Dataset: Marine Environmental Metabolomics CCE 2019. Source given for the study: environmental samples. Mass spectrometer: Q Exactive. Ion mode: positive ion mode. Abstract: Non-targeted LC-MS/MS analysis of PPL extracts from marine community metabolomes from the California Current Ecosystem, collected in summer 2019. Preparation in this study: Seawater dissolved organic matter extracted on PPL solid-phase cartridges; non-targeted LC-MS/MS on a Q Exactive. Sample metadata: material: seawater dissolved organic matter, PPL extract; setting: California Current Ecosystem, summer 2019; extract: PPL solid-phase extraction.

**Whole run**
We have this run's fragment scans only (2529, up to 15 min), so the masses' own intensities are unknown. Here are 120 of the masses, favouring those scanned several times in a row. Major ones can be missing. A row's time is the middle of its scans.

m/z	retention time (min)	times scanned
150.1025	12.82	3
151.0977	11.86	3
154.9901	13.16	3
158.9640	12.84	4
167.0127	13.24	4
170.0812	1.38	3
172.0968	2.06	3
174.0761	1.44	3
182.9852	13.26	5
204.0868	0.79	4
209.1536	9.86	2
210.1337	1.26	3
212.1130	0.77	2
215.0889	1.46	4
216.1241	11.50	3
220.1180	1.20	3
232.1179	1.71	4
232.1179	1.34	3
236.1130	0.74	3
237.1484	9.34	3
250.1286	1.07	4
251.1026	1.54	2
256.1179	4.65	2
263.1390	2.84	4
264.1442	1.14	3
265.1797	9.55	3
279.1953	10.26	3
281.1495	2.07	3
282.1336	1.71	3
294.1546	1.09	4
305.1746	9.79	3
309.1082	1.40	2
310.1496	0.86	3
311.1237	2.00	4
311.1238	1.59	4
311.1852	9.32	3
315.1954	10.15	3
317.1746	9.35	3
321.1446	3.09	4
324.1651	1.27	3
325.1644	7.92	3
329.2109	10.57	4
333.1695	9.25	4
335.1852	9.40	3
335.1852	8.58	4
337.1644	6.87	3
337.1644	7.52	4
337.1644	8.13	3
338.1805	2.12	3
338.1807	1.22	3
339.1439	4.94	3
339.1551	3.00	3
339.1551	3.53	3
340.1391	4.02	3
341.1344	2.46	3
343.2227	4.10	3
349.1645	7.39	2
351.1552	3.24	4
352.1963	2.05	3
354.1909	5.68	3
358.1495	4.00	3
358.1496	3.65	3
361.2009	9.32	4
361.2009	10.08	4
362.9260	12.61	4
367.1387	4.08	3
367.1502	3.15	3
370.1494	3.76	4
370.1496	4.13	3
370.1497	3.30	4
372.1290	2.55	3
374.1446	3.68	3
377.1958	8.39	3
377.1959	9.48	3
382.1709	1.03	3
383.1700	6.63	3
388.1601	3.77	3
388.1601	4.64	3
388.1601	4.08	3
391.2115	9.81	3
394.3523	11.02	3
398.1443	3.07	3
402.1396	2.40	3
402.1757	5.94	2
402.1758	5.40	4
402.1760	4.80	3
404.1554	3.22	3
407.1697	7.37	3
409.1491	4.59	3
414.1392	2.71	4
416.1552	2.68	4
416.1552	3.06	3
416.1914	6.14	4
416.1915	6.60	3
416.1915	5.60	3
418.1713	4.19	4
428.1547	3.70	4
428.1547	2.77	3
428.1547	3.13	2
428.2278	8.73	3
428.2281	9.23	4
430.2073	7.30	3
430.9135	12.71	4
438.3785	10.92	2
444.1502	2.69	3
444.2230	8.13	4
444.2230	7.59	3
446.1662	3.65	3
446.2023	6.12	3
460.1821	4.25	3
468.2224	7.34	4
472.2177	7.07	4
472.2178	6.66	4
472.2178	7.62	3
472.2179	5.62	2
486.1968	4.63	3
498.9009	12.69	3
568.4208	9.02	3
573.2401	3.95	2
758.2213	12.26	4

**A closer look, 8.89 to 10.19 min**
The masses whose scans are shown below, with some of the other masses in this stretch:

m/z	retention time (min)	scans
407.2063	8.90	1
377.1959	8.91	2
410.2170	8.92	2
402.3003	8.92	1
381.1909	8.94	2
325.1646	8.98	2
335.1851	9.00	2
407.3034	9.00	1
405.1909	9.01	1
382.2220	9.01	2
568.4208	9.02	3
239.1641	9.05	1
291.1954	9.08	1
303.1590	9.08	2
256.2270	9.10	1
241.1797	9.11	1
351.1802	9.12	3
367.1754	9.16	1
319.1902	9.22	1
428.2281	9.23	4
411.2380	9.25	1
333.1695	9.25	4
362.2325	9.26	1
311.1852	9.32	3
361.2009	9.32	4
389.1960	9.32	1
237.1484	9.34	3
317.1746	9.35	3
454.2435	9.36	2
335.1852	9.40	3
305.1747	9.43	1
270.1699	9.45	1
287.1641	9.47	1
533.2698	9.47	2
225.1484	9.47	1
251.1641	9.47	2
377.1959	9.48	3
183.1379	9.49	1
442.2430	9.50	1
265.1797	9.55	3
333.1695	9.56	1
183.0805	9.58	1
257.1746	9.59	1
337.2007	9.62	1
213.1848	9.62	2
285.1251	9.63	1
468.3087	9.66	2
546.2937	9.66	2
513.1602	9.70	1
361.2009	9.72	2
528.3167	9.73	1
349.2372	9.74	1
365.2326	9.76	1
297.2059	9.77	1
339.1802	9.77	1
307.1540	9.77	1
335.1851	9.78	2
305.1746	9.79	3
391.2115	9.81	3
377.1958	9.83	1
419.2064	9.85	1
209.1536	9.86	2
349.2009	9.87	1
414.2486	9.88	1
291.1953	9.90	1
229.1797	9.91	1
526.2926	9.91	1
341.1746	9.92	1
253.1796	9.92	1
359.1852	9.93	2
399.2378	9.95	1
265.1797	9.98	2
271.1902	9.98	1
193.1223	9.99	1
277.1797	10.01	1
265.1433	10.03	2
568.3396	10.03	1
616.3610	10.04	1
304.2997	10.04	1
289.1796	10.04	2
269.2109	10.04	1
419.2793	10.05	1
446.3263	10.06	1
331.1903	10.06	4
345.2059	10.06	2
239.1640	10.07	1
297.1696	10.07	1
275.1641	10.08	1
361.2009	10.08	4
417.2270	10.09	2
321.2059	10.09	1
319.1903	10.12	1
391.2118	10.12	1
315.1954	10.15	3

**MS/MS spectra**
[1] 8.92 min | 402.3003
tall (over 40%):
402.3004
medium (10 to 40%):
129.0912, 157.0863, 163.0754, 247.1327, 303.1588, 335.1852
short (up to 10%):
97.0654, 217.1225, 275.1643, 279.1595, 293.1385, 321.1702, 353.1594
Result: Ion formula probably C25H40NO3+.
Assigned peaks: 402.3004 C25H40NO3+ (precursor) | 275.1643 C17H23O3+ | 247.1327 C15H19O3+ | 217.1225 C14H17O2+ | 163.0754 C10H11O2+ | 129.0912 C7H13O2+ | 97.0654 C6H9O+

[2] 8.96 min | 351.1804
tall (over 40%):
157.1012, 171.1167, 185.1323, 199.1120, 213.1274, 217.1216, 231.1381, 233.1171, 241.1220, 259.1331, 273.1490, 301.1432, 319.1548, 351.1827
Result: C19H27O6+; most likely C19H26O6 as [M+H]+. No structure assigned.
Assigned peaks: 351.1827 C19H27O6+ (precursor) | 319.1548 C18H23O5+ (CH4O lost) | 301.1432 C18H21O4+ | 273.1490 C17H21O3+ (C2H6O3 lost) | 259.1331 C16H19O3+ (C3H8O3 lost) | 233.1171 C14H17O3+ | 231.1381 C15H19O2+ | 213.1274 C15H17O+ | 199.1120 C14H15O+ | 185.1323 C14H17+ | 171.1167 C13H15+

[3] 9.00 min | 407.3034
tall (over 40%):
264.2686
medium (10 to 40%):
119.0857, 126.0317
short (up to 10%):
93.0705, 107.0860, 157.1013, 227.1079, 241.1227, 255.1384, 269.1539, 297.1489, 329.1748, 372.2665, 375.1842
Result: Low-mass fragments fit 119.0857 C9H11+, 107.0860 C8H11+, 93.0705 C7H9+.

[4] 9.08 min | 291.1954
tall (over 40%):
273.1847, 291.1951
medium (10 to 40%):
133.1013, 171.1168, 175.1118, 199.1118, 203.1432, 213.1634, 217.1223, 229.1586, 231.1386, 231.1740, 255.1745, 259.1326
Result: C18H27O3+; most likely C18H26O3 as [M+H]+. No structure assigned.

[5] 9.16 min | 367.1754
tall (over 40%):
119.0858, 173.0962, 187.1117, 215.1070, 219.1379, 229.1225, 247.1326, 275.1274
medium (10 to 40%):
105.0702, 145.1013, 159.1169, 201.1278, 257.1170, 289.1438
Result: C19H27O7+; most likely C19H26O7 as [M+H]+. No structure assigned.
Assigned peaks: 289.1438 C17H21O4+ (C2H6O3 lost) | 257.1170 C16H17O3+ | 229.1225 C15H17O2+ | 219.1379 C14H19O2+ | 215.1070 C14H15O2+ | 201.1278 C14H17O+ | 187.1117 C13H15O+ | 159.1169 C12H15+ | 119.0858 C9H11+ | 105.0702 C8H9+

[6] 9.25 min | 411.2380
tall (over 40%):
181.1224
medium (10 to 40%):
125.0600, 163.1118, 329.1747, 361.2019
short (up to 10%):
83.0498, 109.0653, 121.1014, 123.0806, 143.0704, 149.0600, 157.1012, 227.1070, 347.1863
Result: C22H35O7+; most likely C22H34O7 as [M+H]+. No structure assigned.
Assigned peaks: 361.2019 C21H29O5+ | 347.1863 C20H27O5+ | 329.1747 C20H25O4+ | 181.1224 C11H17O2+ | 163.1118 C11H15O+ | 149.0600 C9H9O2+ | 143.0704 C7H11O3+ | 125.0600 C7H9O2+ | 123.0806 C8H11O+ | 121.1014 C9H13+ | 109.0653 C7H9O+ | 83.0498 C5H7O+

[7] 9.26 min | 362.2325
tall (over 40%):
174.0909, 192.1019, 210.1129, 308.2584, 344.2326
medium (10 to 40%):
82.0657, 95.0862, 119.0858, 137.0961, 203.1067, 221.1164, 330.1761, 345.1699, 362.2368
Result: Ion formula probably C21H32NO4+. The call may need more than this one scan.
Assigned peaks: 362.2368 C21H32NO4+ (precursor) | 210.1129 C11H16NO3+ | 203.1067 C13H15O2+ | 192.1019 C11H14NO2+ | 174.0909 C11H12NO+ | 137.0961 C9H13O+ | 119.0858 C9H11+ | 95.0862 C7H11+ | 82.0657 C5H8N+

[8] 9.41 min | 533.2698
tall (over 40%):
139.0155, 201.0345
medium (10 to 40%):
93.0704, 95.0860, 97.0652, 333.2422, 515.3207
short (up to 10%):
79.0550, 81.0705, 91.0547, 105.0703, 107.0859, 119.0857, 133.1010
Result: Low-mass fragments fit 133.1010 C10H13+, 119.0857 C9H11+, 107.0859 C8H11+, 105.0703 C8H9+, 97.0652 C6H9O+, 95.0860 C7H11+, 93.0704 C7H9+, 91.0547 C7H7+, 81.0705 C6H9+, 79.0550 C6H7+.

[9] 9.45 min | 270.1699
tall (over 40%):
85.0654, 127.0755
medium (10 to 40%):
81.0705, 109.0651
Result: Ion formula probably C14H24NO4+. This ion alone may not settle the call.
Assigned peaks: 127.0755 C7H11O2+ | 109.0651 C7H9O+ | 85.0654 C5H9O+ | 81.0705 C6H9+

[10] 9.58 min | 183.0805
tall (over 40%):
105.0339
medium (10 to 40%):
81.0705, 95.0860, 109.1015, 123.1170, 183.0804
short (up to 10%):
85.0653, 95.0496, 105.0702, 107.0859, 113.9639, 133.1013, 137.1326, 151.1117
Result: [M+H]+ of C13H10O, probably Benzophenone, O=C(c1ccccc1)c1ccccc1.
Ranked candidates for C13H10O [M+H]+: Benzophenone, O=C(c1ccccc1)c1ccccc1 72% | C=C1C=CC=C1C(=O)c1ccccc1 (in silico) 4% | none of these 24%
Assigned peaks: 183.0804 C13H11O+ (precursor) | 105.0339 C7H5O+ benzoyl | 95.0496 C6H7O+ (C7H4 lost)

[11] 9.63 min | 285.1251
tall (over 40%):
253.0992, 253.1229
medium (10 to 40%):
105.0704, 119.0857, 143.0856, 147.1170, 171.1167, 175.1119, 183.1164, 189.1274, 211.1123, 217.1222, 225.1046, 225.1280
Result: Likely calcium adduct ion: CaC12H23NO4+.

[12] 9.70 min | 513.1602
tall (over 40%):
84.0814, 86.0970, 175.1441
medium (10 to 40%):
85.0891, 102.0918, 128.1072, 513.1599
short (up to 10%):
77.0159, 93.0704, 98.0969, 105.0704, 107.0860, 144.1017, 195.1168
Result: Low-mass fragments fit 128.1072 C7H14NO+, 102.0918 C5H12NO+, 98.0969 C6H12N+, 86.0970 C5H12N+, 84.0814 C5H10N+. Commonly read as 86.0970 (leucine or isoleucine immonium), 84.0814 (lysine or pipecolate immonium), though other structures fit.

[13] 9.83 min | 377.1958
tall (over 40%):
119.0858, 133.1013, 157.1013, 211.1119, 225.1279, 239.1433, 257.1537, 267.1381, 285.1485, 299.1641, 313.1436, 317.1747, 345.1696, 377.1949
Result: C21H29O6+; most likely C21H28O6 as [M+H]+. No structure assigned.
Assigned peaks: 377.1949 C21H29O6+ (precursor) | 345.1696 C20H25O5+ (CH4O lost) | 317.1747 C19H25O4+ (C2H4O2 lost) | 313.1436 C19H21O4+ | 299.1641 C19H23O3+ (C2H6O3 lost) | 285.1485 C18H21O3+ (C3H8O3 lost) | 267.1381 C18H19O2+ | 257.1537 C17H21O2+ | 239.1433 C17H19O+ | 225.1279 C16H17O+ | 211.1119 C15H15O+ | 133.1013 C10H13+ | 119.0858 C9H11+

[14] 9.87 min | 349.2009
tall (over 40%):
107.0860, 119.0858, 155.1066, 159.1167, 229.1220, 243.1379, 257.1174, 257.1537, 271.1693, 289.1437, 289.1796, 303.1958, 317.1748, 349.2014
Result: C20H29O5+; most likely C20H28O5 as [M+H]+. No structure assigned.
Assigned peaks: 349.2014 C20H29O5+ (precursor) | 317.1748 C19H25O4+ (CH4O lost) | 303.1958 C19H27O3+ (CH2O2 lost) | 289.1796 C18H25O3+ (C2H4O2 lost) | 289.1437 C17H21O4+ (C3H8O lost) | 271.1693 C18H23O2+ (C2H6O3 lost) | 257.1537 C17H21O2+ (C3H8O3 lost) | 243.1379 C16H19O2+ | 229.1220 C15H17O2+ | 159.1167 C12H15+ | 155.1066 C9H15O2+ | 119.0858 C9H11+ | 107.0860 C8H11+

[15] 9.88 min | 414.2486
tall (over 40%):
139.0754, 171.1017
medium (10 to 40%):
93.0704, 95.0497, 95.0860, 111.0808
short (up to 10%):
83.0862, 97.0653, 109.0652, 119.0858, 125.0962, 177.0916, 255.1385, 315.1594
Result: C21H36NO7+; most likely C21H32O7 as [M+NH4]+. No structure assigned.
Assigned peaks: 315.1594 C19H23O4+ | 177.0916 C11H13O2+ | 171.1017 C9H15O3+ | 139.0754 C8H11O2+ | 125.0962 C8H13O+ | 119.0858 C9H11+ | 111.0808 C7H11O+ | 109.0652 C7H9O+ | 97.0653 C6H9O+ | 95.0860 C7H11+ | 95.0497 C6H7O+ | 93.0704 C7H9+ | 83.0862 C6H11+

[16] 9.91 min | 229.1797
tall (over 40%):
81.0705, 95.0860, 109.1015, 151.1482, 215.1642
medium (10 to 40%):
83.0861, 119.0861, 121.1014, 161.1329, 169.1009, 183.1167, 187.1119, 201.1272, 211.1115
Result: C13H25O3+; most likely C13H24O3 as [M+H]+. No structure assigned.
Assigned peaks: 215.1642 C12H23O3+ (CH2 lost) | 161.1329 C12H17+ | 151.1482 C11H19+ (C2H6O3 lost) | 121.1014 C9H13+ | 119.0861 C9H11+ | 109.1015 C8H13+ | 95.0860 C7H11+ | 83.0861 C6H11+ | 81.0705 C6H9+

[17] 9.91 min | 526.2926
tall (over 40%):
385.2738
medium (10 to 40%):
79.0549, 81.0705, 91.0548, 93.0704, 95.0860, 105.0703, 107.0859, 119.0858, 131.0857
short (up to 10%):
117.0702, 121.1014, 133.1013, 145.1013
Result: LPE 22:6, C27H44NO7P, [M+H]+; lysophosphatidylethanolamine by its class-specific fragments.
Assigned peaks: 385.2738 C25H37O3+ | 133.1013 C10H13+ | 131.0857 C10H11+ | 121.1014 C9H13+ | 119.0858 C9H11+ | 117.0702 C9H9+ | 107.0859 C8H11+ | 105.0703 C8H9+ | 95.0860 C7H11+ | 93.0704 C7H9+ | 91.0548 C7H7+ | 81.0705 C6H9+ | 79.0549 C6H7+

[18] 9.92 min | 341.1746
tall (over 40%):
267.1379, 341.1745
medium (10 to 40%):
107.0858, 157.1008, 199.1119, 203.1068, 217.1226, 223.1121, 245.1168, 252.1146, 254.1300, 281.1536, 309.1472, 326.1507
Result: Composition C21H25O4+; not identified further.
Assigned peaks: 341.1745 C21H25O4+ (precursor) | 281.1536 C19H21O2+ (C2H4O2 lost) | 267.1379 C18H19O2+ (C3H6O2 lost) | 254.1300 C17H18O2+• | 252.1146 C17H16O2+• | 223.1121 C16H15O+ | 217.1226 C14H17O2+ | 203.1068 C13H15O2+ | 199.1119 C14H15O+ | 107.0858 C8H11+

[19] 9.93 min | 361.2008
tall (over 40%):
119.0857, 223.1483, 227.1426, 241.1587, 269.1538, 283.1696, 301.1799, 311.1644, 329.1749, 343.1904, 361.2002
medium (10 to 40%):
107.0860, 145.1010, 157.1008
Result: Composition C21H29O5+; not identified further.
Assigned peaks: 361.2002 C21H29O5+ (precursor) | 343.1904 C21H27O4+ (H2O lost) | 329.1749 C20H25O4+ (CH4O lost) | 311.1644 C20H23O3+ | 301.1799 C19H25O3+ (C2H4O2 lost) | 283.1696 C19H23O2+ (C2H6O3 lost) | 269.1538 C18H21O2+ (C3H8O3 lost) | 241.1587 C17H21O+ | 223.1483 C17H19+ | 119.0857 C9H11+ | 107.0860 C8H11+

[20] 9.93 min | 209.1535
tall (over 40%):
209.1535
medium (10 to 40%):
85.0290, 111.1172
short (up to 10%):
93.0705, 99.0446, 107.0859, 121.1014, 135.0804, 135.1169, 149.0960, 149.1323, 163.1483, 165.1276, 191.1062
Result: C13H21O2+; most likely C13H20O2 as [M+H]+. No structure assigned.
Assigned peaks: 209.1535 C13H21O2+ (precursor) | 165.1276 C11H17O+ (C2H4O lost) | 163.1483 C12H19+ (CH2O2 lost) | 149.1323 C11H17+ (C2H4O2 lost) | 149.0960 C10H13O+ (C3H8O lost) | 135.1169 C10H15+ (C3H6O2 lost) | 135.0804 C9H11O+ (C4H10O lost) | 121.1014 C9H13+ (C4H8O2 lost) | 111.1172 C8H15+ (C5H6O2 lost) | 107.0859 C8H11+ | 99.0446 C5H7O2+ | 93.0705 C7H9+ | 85.0290 C4H5O2+

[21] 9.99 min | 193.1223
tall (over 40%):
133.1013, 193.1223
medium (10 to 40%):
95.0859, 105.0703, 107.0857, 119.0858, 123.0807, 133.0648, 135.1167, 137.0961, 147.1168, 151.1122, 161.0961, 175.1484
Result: Composition C12H17O2+; not identified further.
Assigned peaks: 193.1223 C12H17O2+ (precursor) | 161.0961 C11H13O+ (CH4O lost) | 151.1122 C10H15O+ (C2H2O lost) | 147.1168 C11H15+ (CH2O2 lost) | 137.0961 C9H13O+ (C3H4O lost) | 135.1167 C10H15+ (C2H2O2 lost) | 133.1013 C10H13+ (C2H4O2 lost) | 133.0648 C9H9O+ (C3H8O lost) | 123.0807 C8H11O+ (C4H6O lost) | 119.0858 C9H11+ (C3H6O2 lost) | 107.0857 C8H11+ (C4H6O2 lost) | 105.0703 C8H9+ (C4H8O2 lost) | 95.0859 C7H11+ (C5H6O2 lost)

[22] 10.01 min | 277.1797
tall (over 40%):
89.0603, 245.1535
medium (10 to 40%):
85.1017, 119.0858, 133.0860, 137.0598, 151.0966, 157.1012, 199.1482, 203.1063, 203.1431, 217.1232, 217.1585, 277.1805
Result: Composition C17H25O3+; not identified further.
Assigned peaks: 277.1805 C17H25O3+ (precursor) | 245.1535 C16H21O2+ (CH4O lost) | 217.1585 C15H21O+ (C2H4O2 lost) | 217.1232 C14H17O2+ (C3H8O lost) | 203.1431 C14H19O+ (C3H6O2 lost) | 203.1063 C13H15O2+ (C4H10O lost) | 199.1482 C15H19+ (C2H6O3 lost) | 137.0598 C8H9O2+ | 119.0858 C9H11+ | 85.1017 C6H13+

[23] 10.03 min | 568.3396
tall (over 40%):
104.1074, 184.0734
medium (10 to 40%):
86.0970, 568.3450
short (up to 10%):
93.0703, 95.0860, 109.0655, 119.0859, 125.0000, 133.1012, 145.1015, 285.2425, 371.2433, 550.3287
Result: LPC 22:6, C30H50NO7P, [M+H]+; lysophosphatidylcholine by its class-specific fragments.
Assigned peaks: 568.3450 C30H51NO7P+ (precursor) | 285.2425 C17H33O3+ | 184.0734 C5H15NO4P+ | 125.0000 C2H6O4P+ | 104.1074 C5H14NO+ | 95.0860 C7H11+ | 93.0703 C7H9+ | 86.0970 C5H12N+

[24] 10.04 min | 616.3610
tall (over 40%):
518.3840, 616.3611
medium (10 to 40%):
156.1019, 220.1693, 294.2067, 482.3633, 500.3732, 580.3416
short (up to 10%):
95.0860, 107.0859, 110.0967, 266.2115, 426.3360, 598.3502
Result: Ion formula probably C31H55NO9P+. This ion alone may not settle the call.
Assigned peaks: 616.3611 C31H55NO9P+ (precursor) | 598.3502 C31H53NO8P+ (H2O lost) | 580.3416 C31H51NO7P+ (2 H2O lost) | 518.3840 C31H52NO5+ (H3PO4 lost) | 426.3360 C21H49NO5P+ | 294.2067 C17H28NO3+ | 266.2115 C16H28NO2+ | 156.1019 C8H14NO2+ | 110.0967 C7H12N+ | 107.0859 C8H11+ | 95.0860 C7H11+

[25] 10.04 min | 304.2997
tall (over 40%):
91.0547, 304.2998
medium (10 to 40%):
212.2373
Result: Composition C21H38N+; not identified further.
Assigned peaks: 304.2998 C21H38N+ (precursor) | 212.2373 C14H30N+ (C7H8 lost) | 91.0547 C7H7+

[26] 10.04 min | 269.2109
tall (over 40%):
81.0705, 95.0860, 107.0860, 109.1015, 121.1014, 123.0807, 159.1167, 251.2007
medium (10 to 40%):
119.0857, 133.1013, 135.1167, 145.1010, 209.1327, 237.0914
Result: Ion formula probably C16H29O3+.
Assigned peaks: 251.2007 C16H27O2+ (H2O lost) | 135.1167 C10H15+ | 133.1013 C10H13+ | 123.0807 C8H11O+ | 121.1014 C9H13+ | 119.0857 C9H11+ | 109.1015 C8H13+ | 107.0860 C8H11+ | 95.0860 C7H11+ | 81.0705 C6H9+

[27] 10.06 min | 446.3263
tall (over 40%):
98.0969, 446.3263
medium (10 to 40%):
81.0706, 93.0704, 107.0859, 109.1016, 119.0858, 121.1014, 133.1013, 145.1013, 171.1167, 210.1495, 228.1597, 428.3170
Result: Composition C27H44NO4+; not identified further.
Assigned peaks: 446.3263 C27H44NO4+ (precursor) | 428.3170 C27H42NO3+ (H2O lost) | 228.1597 C12H22NO3+ | 210.1495 C12H20NO2+ | 171.1167 C13H15+ | 133.1013 C10H13+ | 121.1014 C9H13+ | 119.0858 C9H11+ | 109.1016 C8H13+ | 107.0859 C8H11+ | 98.0969 C6H12N+ | 93.0704 C7H9+ | 81.0706 C6H9+

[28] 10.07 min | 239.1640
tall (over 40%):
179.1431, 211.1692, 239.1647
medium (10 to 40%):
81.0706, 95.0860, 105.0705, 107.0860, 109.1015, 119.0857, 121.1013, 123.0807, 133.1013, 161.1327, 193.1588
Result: Composition C14H23O3+; not identified further.
Assigned peaks: 239.1647 C14H23O3+ (precursor) | 211.1692 C13H23O2+ (CO lost) | 193.1588 C13H21O+ (CH2O2 lost) | 179.1431 C12H19O+ (C2H4O2 lost) | 161.1327 C12H17+ (C2H6O3 lost) | 133.1013 C10H13+ | 123.0807 C8H11O+ | 121.1013 C9H13+ | 119.0857 C9H11+ | 109.1015 C8H13+ | 107.0860 C8H11+ | 105.0705 C8H9+ | 95.0860 C7H11+ | 81.0706 C6H9+

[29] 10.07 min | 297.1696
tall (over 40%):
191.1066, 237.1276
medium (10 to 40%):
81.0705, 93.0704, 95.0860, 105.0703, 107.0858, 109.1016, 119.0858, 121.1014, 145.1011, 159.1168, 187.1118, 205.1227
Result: Ion formula probably C16H25O5+.
Assigned peaks: 205.1227 C13H17O2+ (C3H8O3 lost) | 191.1066 C12H15O2+ | 187.1118 C13H15O+ | 159.1168 C12H15+ | 121.1014 C9H13+ | 119.0858 C9H11+ | 109.1016 C8H13+ | 107.0858 C8H11+ | 105.0703 C8H9+ | 95.0860 C7H11+ | 93.0704 C7H9+ | 81.0705 C6H9+

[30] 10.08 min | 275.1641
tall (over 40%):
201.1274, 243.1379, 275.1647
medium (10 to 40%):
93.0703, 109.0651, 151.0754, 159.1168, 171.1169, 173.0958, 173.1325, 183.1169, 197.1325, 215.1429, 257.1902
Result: Composition C17H23O3+; not identified further.
Assigned peaks: 275.1647 C17H23O3+ (precursor) | 243.1379 C16H19O2+ (CH4O lost) | 215.1429 C15H19O+ (C2H4O2 lost) | 201.1274 C14H17O+ (C3H6O2 lost) | 197.1325 C15H17+ (C2H6O3 lost) | 183.1169 C14H15+ (C3H8O3 lost) | 173.1325 C13H17+ | 171.1169 C13H15+ | 159.1168 C12H15+ | 151.0754 C9H11O2+ | 109.0651 C7H9O+ | 93.0703 C7H9+

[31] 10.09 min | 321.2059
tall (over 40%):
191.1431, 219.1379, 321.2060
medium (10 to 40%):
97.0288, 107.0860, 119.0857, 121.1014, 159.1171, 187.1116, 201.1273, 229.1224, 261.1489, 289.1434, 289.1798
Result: Composition C19H29O4+; not identified further.
Assigned peaks: 321.2060 C19H29O4+ (precursor) | 289.1798 C18H25O3+ (CH4O lost) | 261.1489 C16H21O3+ (C3H8O lost) | 219.1379 C14H19O2+ | 201.1273 C14H17O+ | 191.1431 C13H19O+ | 187.1116 C13H15O+ | 159.1171 C12H15+ | 121.1014 C9H13+ | 119.0857 C9H11+ | 107.0860 C8H11+ | 97.0288 C5H5O2+

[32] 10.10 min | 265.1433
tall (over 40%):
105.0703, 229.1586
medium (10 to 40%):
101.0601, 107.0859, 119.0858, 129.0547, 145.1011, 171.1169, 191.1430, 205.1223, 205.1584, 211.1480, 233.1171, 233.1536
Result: Neutral losses: CH4O to 233.1171, C2H4O2 to 205.1223, C2H2O3 to 191.1430, C6H10O4 to 119.0858. Low-mass fragments fit 171.1169 C13H15+, 129.0547 C6H9O3+, 119.0858 C9H11+, 107.0859 C8H11+, 105.0703 C8H9+, 101.0601 C5H9O2+.

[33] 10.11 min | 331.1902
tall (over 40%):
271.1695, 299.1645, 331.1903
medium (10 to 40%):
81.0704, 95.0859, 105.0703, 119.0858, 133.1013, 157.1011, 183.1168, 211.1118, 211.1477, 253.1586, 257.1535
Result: Composition C20H27O4+; not identified further.
Assigned peaks: 331.1903 C20H27O4+ (precursor) | 299.1645 C19H23O3+ (CH4O lost) | 271.1695 C18H23O2+ (C2H4O2 lost) | 257.1535 C17H21O2+ (C3H6O2 lost) | 253.1586 C18H21O+ (C2H6O3 lost) | 211.1118 C15H15O+ | 183.1168 C14H15+ | 133.1013 C10H13+ | 119.0858 C9H11+ | 105.0703 C8H9+ | 95.0859 C7H11+ | 81.0704 C6H9+

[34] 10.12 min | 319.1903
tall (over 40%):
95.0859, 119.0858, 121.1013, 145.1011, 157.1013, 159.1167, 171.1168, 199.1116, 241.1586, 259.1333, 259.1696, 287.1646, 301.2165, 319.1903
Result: Composition C19H27O4+; not identified further.
Assigned peaks: 319.1903 C19H27O4+ (precursor) | 287.1646 C18H23O3+ (CH4O lost) | 259.1696 C17H23O2+ (C2H4O2 lost) | 259.1333 C16H19O3+ (C3H8O lost) | 241.1586 C17H21O+ (C2H6O3 lost) | 199.1116 C14H15O+ | 171.1168 C13H15+ | 159.1167 C12H15+ | 121.1013 C9H13+ | 119.0858 C9H11+ | 95.0859 C7H11+

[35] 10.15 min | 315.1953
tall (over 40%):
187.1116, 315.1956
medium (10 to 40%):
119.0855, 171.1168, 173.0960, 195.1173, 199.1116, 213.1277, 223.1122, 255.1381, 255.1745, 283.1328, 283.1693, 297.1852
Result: Composition C20H27O3+; not identified further.
Assigned peaks: 315.1956 C20H27O3+ (precursor) | 297.1852 C20H25O2+ (H2O lost) | 283.1693 C19H23O2+ (CH4O lost) | 255.1745 C18H23O+ (C2H4O2 lost) | 255.1381 C17H19O2+ (C3H8O lost) | 213.1277 C15H17O+ | 199.1116 C14H15O+ | 195.1173 C15H15+ | 187.1116 C13H15O+ | 171.1168 C13H15+ | 119.0855 C9H11+

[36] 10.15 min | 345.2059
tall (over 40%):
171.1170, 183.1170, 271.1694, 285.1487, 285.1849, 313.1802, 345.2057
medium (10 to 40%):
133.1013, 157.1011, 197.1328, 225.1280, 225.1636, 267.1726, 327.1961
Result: Composition C21H29O4+; not identified further.
Assigned peaks: 345.2057 C21H29O4+ (precursor) | 327.1961 C21H27O3+ (H2O lost) | 313.1802 C20H25O3+ (CH4O lost) | 285.1849 C19H25O2+ (C2H4O2 lost) | 285.1487 C18H21O3+ (C3H8O lost) | 271.1694 C18H23O2+ (C3H6O2 lost) | 225.1636 C17H21+ | 225.1280 C16H17O+ | 197.1328 C15H17+ | 183.1170 C14H15+ | 171.1170 C13H15+ | 133.1013 C10H13+

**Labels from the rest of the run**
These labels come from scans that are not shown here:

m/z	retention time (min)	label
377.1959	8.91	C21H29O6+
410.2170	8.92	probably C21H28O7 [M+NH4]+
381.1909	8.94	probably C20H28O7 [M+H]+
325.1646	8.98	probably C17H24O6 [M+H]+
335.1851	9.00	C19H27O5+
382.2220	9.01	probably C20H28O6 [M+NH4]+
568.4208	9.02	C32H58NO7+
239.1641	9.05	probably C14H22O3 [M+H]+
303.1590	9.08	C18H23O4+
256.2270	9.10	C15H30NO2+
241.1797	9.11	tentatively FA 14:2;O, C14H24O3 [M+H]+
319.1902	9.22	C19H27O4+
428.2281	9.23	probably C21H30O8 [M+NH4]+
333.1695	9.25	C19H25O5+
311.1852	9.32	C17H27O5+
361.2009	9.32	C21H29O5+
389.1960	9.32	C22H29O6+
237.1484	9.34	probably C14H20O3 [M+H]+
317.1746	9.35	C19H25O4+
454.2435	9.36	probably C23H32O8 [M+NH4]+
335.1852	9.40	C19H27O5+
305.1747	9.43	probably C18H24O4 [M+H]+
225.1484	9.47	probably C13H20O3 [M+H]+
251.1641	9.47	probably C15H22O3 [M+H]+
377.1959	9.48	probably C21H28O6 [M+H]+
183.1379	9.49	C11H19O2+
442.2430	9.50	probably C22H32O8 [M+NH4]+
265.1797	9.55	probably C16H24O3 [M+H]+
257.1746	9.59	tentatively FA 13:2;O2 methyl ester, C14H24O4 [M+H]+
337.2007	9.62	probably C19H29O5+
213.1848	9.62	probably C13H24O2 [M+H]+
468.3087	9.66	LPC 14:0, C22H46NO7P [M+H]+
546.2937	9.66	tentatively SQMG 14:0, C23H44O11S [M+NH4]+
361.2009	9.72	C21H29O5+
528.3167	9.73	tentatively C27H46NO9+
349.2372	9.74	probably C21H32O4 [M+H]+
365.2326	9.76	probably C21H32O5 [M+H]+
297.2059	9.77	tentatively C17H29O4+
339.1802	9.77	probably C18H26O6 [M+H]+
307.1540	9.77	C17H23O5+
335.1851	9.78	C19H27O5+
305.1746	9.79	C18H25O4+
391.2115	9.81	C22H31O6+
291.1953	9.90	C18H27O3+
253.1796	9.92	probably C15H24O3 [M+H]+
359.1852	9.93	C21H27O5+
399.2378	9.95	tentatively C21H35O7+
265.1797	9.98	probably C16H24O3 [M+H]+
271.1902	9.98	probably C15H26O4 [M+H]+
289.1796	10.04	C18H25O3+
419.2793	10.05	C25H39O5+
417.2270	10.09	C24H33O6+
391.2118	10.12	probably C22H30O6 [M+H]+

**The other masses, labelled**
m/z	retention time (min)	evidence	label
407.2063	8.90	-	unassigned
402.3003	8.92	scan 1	tentatively C25H40NO3+
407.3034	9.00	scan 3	unassigned
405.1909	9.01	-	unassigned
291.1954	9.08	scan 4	probably C18H26O3 [M+H]+
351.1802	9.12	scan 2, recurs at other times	probably C19H26O6 [M+H]+ (perhaps background, or a peak's tail)
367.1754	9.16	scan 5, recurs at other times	probably C19H26O7 [M+H]+ (perhaps background, or a peak's tail)
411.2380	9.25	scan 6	probably C22H34O7 [M+H]+
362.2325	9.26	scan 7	tentatively C21H32NO4+
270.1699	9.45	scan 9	tentatively C14H24NO4+
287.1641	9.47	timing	probably [M+H-H2O]+ of the molecule that gives 305.1747 (C18H24O4)
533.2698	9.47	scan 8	unassigned
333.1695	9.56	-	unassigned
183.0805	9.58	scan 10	likely Benzophenone, C13H10O [M+H]+, usually a lab contaminant
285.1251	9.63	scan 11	probably a calcium adduct ion
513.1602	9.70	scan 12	unassigned
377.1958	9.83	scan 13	probably C21H28O6 [M+H]+
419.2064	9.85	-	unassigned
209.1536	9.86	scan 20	probably C13H20O2 [M+H]+
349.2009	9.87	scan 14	probably C20H28O5 [M+H]+
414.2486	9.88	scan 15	probably C21H32O7 [M+NH4]+
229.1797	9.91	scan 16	probably C13H24O3 [M+H]+
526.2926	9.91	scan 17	LPE 22:6, C27H44NO7P [M+H]+
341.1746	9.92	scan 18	C21H25O4+
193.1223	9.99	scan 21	C12H17O2+
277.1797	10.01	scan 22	C17H25O3+
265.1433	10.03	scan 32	unassigned
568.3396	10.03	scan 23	LPC 22:6, C30H50NO7P [M+H]+
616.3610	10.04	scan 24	tentatively C31H55NO9P+
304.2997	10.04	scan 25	C21H38N+
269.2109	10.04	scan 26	tentatively C16H29O3+
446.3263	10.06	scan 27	C27H44NO4+
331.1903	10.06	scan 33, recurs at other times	C20H27O4+ (perhaps background, or a peak's tail)
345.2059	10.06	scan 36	C21H29O4+
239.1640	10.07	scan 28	C14H23O3+
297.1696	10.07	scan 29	tentatively C16H25O5+
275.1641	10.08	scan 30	C17H23O3+
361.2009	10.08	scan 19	C21H29O5+
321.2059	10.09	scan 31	C19H29O4+
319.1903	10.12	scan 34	C19H27O4+
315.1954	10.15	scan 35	C20H27O3+

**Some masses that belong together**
- At 9.43 min, 2 masses probably come from one molecule, C18H24O4: 305.1747 [M+H]+ and 287.1641 [M+H-H2O]+.